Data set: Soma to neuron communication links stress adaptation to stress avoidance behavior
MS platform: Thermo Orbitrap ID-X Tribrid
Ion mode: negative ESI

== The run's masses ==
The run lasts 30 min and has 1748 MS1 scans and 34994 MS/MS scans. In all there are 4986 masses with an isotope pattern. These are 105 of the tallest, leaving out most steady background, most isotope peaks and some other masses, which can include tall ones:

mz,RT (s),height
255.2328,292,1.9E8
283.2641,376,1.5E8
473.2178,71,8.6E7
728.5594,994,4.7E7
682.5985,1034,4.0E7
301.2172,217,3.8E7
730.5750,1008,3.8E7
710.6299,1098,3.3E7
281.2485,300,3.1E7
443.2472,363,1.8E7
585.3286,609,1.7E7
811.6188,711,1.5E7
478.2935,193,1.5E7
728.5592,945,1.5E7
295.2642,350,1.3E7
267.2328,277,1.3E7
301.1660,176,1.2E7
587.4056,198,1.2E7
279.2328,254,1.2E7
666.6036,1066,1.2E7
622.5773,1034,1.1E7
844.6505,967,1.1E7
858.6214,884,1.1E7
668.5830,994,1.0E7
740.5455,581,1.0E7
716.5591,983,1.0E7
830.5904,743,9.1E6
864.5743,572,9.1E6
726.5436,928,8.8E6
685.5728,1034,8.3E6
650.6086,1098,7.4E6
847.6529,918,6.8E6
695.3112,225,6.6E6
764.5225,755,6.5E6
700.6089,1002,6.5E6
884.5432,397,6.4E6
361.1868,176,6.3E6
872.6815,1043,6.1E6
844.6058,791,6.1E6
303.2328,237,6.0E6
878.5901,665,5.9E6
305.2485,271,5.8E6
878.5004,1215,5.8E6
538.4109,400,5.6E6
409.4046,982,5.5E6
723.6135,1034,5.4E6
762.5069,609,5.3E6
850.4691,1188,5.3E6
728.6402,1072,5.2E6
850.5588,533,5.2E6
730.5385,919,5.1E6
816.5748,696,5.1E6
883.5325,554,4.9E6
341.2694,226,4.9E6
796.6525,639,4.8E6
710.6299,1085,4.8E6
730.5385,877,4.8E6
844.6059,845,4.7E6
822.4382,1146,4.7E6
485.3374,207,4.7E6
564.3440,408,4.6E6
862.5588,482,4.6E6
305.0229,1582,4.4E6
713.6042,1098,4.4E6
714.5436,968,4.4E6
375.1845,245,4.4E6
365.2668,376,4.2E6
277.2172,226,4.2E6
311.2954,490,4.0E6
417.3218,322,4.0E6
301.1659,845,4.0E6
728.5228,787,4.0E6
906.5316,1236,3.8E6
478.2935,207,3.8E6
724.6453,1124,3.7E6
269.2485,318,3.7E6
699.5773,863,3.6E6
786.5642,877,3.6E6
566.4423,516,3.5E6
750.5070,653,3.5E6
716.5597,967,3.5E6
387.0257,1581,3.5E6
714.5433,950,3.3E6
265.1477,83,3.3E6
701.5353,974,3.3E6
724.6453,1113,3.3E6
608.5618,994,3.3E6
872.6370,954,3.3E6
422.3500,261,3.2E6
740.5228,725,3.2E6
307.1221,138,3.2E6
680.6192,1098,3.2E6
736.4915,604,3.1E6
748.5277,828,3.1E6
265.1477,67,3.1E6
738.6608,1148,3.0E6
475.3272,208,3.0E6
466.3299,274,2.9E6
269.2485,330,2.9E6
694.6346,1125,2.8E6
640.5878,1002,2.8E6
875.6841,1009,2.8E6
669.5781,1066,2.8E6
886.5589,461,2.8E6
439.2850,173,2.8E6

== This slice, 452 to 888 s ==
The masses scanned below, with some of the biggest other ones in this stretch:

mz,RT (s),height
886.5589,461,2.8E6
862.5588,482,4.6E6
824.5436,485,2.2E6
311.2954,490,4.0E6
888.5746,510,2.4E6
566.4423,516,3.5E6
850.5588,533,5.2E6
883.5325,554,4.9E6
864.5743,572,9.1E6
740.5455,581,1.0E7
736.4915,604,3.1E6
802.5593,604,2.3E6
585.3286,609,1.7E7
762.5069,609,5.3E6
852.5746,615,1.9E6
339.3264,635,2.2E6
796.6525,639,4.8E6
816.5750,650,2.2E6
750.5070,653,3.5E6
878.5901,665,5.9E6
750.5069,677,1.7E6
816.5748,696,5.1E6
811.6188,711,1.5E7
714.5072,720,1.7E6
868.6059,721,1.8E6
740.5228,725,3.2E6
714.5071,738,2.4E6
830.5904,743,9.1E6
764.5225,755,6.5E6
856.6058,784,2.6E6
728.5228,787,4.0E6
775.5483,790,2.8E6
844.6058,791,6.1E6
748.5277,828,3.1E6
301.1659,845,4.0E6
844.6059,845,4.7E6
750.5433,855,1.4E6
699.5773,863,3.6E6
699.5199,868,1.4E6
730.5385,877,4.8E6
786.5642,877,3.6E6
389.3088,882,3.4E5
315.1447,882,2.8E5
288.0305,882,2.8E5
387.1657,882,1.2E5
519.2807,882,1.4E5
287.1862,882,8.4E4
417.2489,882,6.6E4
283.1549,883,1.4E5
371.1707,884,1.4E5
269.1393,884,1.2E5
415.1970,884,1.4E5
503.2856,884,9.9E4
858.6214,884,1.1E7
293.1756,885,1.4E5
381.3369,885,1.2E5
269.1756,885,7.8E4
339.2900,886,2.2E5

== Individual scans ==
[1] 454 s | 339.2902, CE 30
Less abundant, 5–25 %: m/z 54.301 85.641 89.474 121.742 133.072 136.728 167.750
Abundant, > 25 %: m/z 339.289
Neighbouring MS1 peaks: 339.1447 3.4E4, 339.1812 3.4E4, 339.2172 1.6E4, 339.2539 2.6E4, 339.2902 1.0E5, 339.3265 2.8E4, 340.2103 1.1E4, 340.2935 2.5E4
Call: Tentative composition C21H39O3-. A better scan would help confirm this. The spectrum may be mixed.

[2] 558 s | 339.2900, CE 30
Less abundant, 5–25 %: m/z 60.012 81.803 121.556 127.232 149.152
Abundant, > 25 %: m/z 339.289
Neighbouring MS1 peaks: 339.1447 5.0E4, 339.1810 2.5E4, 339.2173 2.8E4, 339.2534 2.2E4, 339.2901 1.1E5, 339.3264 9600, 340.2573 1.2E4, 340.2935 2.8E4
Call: Tentative composition C21H39O3-. A better scan would help confirm this. The spectrum may be mixed.

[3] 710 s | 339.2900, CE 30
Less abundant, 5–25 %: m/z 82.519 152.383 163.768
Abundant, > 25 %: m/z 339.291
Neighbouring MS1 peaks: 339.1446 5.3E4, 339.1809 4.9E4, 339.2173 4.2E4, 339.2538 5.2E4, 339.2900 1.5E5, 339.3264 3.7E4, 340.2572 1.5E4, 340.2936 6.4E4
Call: Tentative composition C21H39O3-. A better scan would help confirm this. The spectrum may be mixed.

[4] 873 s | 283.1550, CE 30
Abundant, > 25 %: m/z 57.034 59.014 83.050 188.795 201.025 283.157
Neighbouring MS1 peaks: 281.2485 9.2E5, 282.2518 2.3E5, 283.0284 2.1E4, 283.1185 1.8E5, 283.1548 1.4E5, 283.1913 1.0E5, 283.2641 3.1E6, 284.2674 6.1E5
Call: Tentative composition C15H23O5-. A better scan would help confirm this. The spectrum may be mixed.
Fragment ions: 57.034 C3H5O-; 59.014 C2H3O2-; 83.050 C5H7O-; 283.157 C15H23O5- precursor

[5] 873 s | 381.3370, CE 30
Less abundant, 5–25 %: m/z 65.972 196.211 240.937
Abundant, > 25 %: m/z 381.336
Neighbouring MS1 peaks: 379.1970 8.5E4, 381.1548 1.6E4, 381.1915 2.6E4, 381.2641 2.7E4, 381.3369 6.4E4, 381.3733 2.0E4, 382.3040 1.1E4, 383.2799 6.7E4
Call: Tentative composition C24H45O3-. A better scan would help confirm this. The spectrum may be mixed.

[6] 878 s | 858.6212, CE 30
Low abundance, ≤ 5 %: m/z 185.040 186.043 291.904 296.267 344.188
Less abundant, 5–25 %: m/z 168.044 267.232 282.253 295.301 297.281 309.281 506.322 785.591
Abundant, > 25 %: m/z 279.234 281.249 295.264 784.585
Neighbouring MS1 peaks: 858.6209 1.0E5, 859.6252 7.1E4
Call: The fragments point to phosphatidylcholine: PC 18:1_19:1, C45H86NO8P, [M+CH3COO]-. Chain lengths come from the fragments; sn-positions and double-bond positions are open.
Fragment ions: 168.044 C4H11NO4P-; 279.234 C18H31O2-; 281.249 C18H33O2-; 295.264 C19H35O2-; 295.301 C20H39O-; 344.188 C20H26NO4-; 784.585 C44H83NO8P- (loss of C3H6O2)

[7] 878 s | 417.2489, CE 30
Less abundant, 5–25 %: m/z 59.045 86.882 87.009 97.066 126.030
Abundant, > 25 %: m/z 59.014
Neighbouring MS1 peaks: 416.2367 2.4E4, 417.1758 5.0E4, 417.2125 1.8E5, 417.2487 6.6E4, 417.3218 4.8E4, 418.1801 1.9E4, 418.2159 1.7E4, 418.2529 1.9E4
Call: Tentative composition C21H37O8-. The spectrum may be mixed.
Fragment ions: 59.014 C2H3O2-; 87.009 C3H3O3-; 97.066 C6H9O-

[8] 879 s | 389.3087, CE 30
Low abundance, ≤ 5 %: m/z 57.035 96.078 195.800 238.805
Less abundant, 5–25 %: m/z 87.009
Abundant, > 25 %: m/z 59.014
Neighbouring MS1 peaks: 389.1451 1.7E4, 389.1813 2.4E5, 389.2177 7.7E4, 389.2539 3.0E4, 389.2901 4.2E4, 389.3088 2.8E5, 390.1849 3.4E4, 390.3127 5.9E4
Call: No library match. Formula candidates: C22H45O3S-, score 0.56. Top candidate: [M-H]- of C22H46O3S. Assuming C22H45O3S-: fragments: 87.009 C3H3O3-, 59.014 C2H3O2-, 57.035 C3H5O-. The spectrum may be mixed.

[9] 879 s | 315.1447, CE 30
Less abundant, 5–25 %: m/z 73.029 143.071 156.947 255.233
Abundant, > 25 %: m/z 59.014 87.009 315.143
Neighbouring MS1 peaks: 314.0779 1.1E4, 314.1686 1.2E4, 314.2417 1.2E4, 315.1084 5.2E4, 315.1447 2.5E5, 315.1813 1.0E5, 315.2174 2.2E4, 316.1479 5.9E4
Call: The ion is C15H23O7-. A better scan would help confirm this.
Fragment ions: 59.014 C2H3O2-; 73.029 C3H5O2-; 87.009 C3H3O3-; 143.071 C7H11O3-; 315.143 C15H23O7- precursor

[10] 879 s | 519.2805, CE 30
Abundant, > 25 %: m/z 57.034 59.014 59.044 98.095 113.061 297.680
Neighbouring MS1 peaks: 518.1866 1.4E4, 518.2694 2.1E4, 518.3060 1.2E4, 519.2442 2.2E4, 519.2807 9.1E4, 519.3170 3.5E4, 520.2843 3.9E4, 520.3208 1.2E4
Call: Tentative composition C25H43O11-. Another ion of the same compound would help confirm this.
Fragment ions: 57.034 C3H5O-; 59.014 C2H3O2-; 113.061 C6H9O2-

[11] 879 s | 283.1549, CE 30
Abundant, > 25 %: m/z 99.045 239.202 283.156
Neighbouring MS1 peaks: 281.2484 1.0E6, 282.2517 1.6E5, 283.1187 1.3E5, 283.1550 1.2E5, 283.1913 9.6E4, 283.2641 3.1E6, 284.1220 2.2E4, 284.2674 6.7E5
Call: Tentative composition C15H23O5-. The spectrum may be mixed.
Fragment ions: 99.045 C5H7O2-; 283.156 C15H23O5- precursor

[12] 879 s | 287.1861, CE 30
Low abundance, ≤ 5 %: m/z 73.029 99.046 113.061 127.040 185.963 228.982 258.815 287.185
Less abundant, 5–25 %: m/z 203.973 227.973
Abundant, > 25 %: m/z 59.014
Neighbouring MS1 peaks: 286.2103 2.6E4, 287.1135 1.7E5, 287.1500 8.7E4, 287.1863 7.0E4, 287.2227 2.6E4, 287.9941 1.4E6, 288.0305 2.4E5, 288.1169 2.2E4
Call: Tentative composition C15H27O5-. Another ion of the same compound would help confirm this. The spectrum may be mixed.
Fragment ions: 59.014 C2H3O2-; 287.185 C15H27O5- precursor

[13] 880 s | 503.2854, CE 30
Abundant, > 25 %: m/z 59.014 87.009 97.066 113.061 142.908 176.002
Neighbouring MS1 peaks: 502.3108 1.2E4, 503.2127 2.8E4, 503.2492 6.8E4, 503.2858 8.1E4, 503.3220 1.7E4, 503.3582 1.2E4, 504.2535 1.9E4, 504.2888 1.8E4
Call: Tentative composition C25H43O10-. Another ion of the same compound would help confirm this. The spectrum may be mixed.
Fragment ions: 59.014 C2H3O2-; 87.009 C3H3O3-; 97.066 C6H9O-; 113.061 C6H9O2-

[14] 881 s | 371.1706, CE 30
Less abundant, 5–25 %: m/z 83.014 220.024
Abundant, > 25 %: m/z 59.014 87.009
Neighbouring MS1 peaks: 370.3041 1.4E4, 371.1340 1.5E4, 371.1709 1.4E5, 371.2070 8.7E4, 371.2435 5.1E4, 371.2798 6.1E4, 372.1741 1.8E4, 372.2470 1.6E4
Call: The ion is C18H27O8-.
Fragment ions: 59.014 C2H3O2-; 83.014 C4H3O2-; 87.009 C3H3O3-

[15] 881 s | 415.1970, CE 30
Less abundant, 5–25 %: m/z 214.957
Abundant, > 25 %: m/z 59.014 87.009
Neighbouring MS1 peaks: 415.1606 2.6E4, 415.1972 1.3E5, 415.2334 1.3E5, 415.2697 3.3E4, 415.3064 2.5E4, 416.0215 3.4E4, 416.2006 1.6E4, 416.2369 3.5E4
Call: Tentative composition C20H31O9-. The spectrum may be mixed.
Fragment ions: 59.014 C2H3O2-; 87.009 C3H3O3-

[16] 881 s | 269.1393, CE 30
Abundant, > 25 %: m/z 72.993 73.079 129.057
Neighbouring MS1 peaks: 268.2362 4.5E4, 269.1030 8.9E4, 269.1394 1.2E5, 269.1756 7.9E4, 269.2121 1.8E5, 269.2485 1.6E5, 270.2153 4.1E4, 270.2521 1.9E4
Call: Tentative composition C14H21O5-. A better scan would help confirm this. The spectrum may be mixed.

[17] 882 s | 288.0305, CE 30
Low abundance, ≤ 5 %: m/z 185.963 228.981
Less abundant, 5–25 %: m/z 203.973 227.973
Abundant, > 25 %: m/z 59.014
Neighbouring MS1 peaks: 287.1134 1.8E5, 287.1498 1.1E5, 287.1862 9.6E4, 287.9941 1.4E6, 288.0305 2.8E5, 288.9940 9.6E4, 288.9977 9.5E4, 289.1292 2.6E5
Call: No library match. Formula candidates: C11H12Cl2N3O2-, score 0.19. The spectrum may be mixed.

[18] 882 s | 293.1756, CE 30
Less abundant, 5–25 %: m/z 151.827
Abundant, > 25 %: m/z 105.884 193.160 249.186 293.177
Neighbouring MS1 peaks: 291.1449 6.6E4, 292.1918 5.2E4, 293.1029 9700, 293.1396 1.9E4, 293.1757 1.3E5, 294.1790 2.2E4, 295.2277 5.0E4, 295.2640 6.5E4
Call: Likely formula C17H26O4 ([M-H]-, ion C17H25O4-).
Possible structures for C17H26O4 [M-H]- (probability): CC(C(=O)O)C(=O)OC1(C(C)C)C2CC3CC(C2)CC1C3 9%; CC(C(=O)O)C(=O)OC1(C(C)C)CC2CC1C1CCCC21 3%; other 88%
Fragment ions: 193.160 C13H21O-; 249.186 C16H25O2- (loss of CO2); 293.177 C17H25O4- precursor

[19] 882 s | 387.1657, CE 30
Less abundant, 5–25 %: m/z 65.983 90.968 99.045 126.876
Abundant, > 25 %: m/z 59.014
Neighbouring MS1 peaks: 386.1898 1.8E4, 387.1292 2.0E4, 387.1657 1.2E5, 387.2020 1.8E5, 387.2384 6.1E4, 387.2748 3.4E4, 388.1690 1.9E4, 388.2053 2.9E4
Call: Tentative composition C18H27O9-. The spectrum may be mixed.
Fragment ions: 59.014 C2H3O2-; 99.045 C5H7O2-

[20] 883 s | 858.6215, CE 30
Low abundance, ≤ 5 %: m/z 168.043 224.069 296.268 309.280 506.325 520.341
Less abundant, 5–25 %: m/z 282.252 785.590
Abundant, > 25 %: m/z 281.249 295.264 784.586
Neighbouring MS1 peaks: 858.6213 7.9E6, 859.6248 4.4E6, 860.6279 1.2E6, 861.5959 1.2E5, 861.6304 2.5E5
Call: The fragments point to phosphatidylcholine: PC 18:1_19:1, C45H86NO8P, [M+CH3COO]-.
Fragment ions: 281.249 C18H33O2-; 295.264 C19H35O2-; 520.341 C26H51NO7P-; 784.586 C44H83NO8P- (loss of C3H6O2)

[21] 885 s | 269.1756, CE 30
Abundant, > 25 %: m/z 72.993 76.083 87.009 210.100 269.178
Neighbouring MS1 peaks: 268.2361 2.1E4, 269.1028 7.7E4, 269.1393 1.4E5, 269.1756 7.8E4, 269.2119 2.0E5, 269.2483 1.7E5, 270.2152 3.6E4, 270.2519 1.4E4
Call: The ion is C15H25O4-.
Fragment ions: 72.993 C2HO3-; 87.009 C3H3O3-; 269.178 C15H25O4- precursor

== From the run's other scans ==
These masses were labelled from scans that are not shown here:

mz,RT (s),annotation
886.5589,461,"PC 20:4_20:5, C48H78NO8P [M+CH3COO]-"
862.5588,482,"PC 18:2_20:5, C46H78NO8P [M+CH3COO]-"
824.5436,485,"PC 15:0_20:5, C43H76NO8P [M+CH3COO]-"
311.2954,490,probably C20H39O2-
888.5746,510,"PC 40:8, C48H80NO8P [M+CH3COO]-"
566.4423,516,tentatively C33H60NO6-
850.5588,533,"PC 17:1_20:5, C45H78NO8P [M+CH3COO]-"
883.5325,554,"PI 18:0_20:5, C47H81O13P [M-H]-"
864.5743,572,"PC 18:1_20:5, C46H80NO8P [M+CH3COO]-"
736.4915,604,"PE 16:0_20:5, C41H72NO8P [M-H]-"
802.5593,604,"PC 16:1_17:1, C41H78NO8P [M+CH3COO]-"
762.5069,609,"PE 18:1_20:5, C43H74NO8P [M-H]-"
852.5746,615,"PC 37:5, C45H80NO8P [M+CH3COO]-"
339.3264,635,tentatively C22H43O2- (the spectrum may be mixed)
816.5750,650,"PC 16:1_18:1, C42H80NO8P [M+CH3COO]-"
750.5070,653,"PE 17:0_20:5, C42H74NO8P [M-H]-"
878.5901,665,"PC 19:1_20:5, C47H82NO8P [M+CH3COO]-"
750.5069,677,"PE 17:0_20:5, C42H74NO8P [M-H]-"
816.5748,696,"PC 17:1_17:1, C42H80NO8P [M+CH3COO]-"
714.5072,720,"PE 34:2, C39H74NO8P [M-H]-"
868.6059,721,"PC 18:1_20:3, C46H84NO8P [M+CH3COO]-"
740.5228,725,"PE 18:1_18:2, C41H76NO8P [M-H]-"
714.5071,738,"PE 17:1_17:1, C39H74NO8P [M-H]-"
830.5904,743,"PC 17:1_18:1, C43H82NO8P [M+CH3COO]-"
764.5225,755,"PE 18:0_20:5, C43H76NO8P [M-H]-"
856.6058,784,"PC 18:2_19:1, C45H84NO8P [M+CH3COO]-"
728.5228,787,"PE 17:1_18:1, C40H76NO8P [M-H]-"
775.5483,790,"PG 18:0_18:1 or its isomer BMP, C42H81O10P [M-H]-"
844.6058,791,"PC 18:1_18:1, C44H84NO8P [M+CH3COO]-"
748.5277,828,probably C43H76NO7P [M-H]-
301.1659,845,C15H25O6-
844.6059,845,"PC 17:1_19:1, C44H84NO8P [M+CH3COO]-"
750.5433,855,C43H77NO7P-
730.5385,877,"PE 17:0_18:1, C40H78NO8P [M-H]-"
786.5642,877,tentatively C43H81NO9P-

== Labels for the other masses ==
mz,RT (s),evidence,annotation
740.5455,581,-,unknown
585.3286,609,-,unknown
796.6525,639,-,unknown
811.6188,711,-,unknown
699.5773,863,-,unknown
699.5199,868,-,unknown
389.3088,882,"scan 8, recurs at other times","unknown (perhaps background, or a peak's tail)"
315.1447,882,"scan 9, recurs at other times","probably C15H23O7- (perhaps background, or a peak's tail)"
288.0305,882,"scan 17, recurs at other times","unknown (perhaps background, or a peak's tail)"
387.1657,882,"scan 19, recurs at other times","tentatively C18H27O9- (the spectrum may be mixed) (perhaps background, or a peak's tail)"
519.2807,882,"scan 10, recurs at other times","tentatively C25H43O11- (perhaps background, or a peak's tail)"
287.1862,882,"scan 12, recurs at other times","tentatively C15H27O5- (the spectrum may be mixed) (perhaps background, or a peak's tail)"
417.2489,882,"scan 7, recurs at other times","tentatively C21H37O8- (the spectrum may be mixed) (perhaps background, or a peak's tail)"
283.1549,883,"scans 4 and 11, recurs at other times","tentatively C15H23O5- (the spectrum may be mixed) (perhaps background, or a peak's tail)"
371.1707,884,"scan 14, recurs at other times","C18H27O8- (perhaps background, or a peak's tail)"
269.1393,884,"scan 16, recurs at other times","tentatively C14H21O5- (the spectrum may be mixed) (perhaps background, or a peak's tail)"
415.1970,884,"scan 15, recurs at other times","tentatively C20H31O9- (the spectrum may be mixed) (perhaps background, or a peak's tail)"
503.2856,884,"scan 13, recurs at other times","tentatively C25H43O10- (the spectrum may be mixed) (perhaps background, or a peak's tail)"
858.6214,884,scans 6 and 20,"PC 18:1_19:1, C45H86NO8P [M+CH3COO]-"
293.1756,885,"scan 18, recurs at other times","probably C17H26O4 [M-H]- (perhaps background, or a peak's tail)"
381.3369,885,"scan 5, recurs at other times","tentatively C24H45O3- (the spectrum may be mixed) (perhaps background, or a peak's tail)"
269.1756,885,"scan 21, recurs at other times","C15H25O4- (perhaps background, or a peak's tail)"
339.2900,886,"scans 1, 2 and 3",tentatively C21H39O3- (the spectrum may be mixed)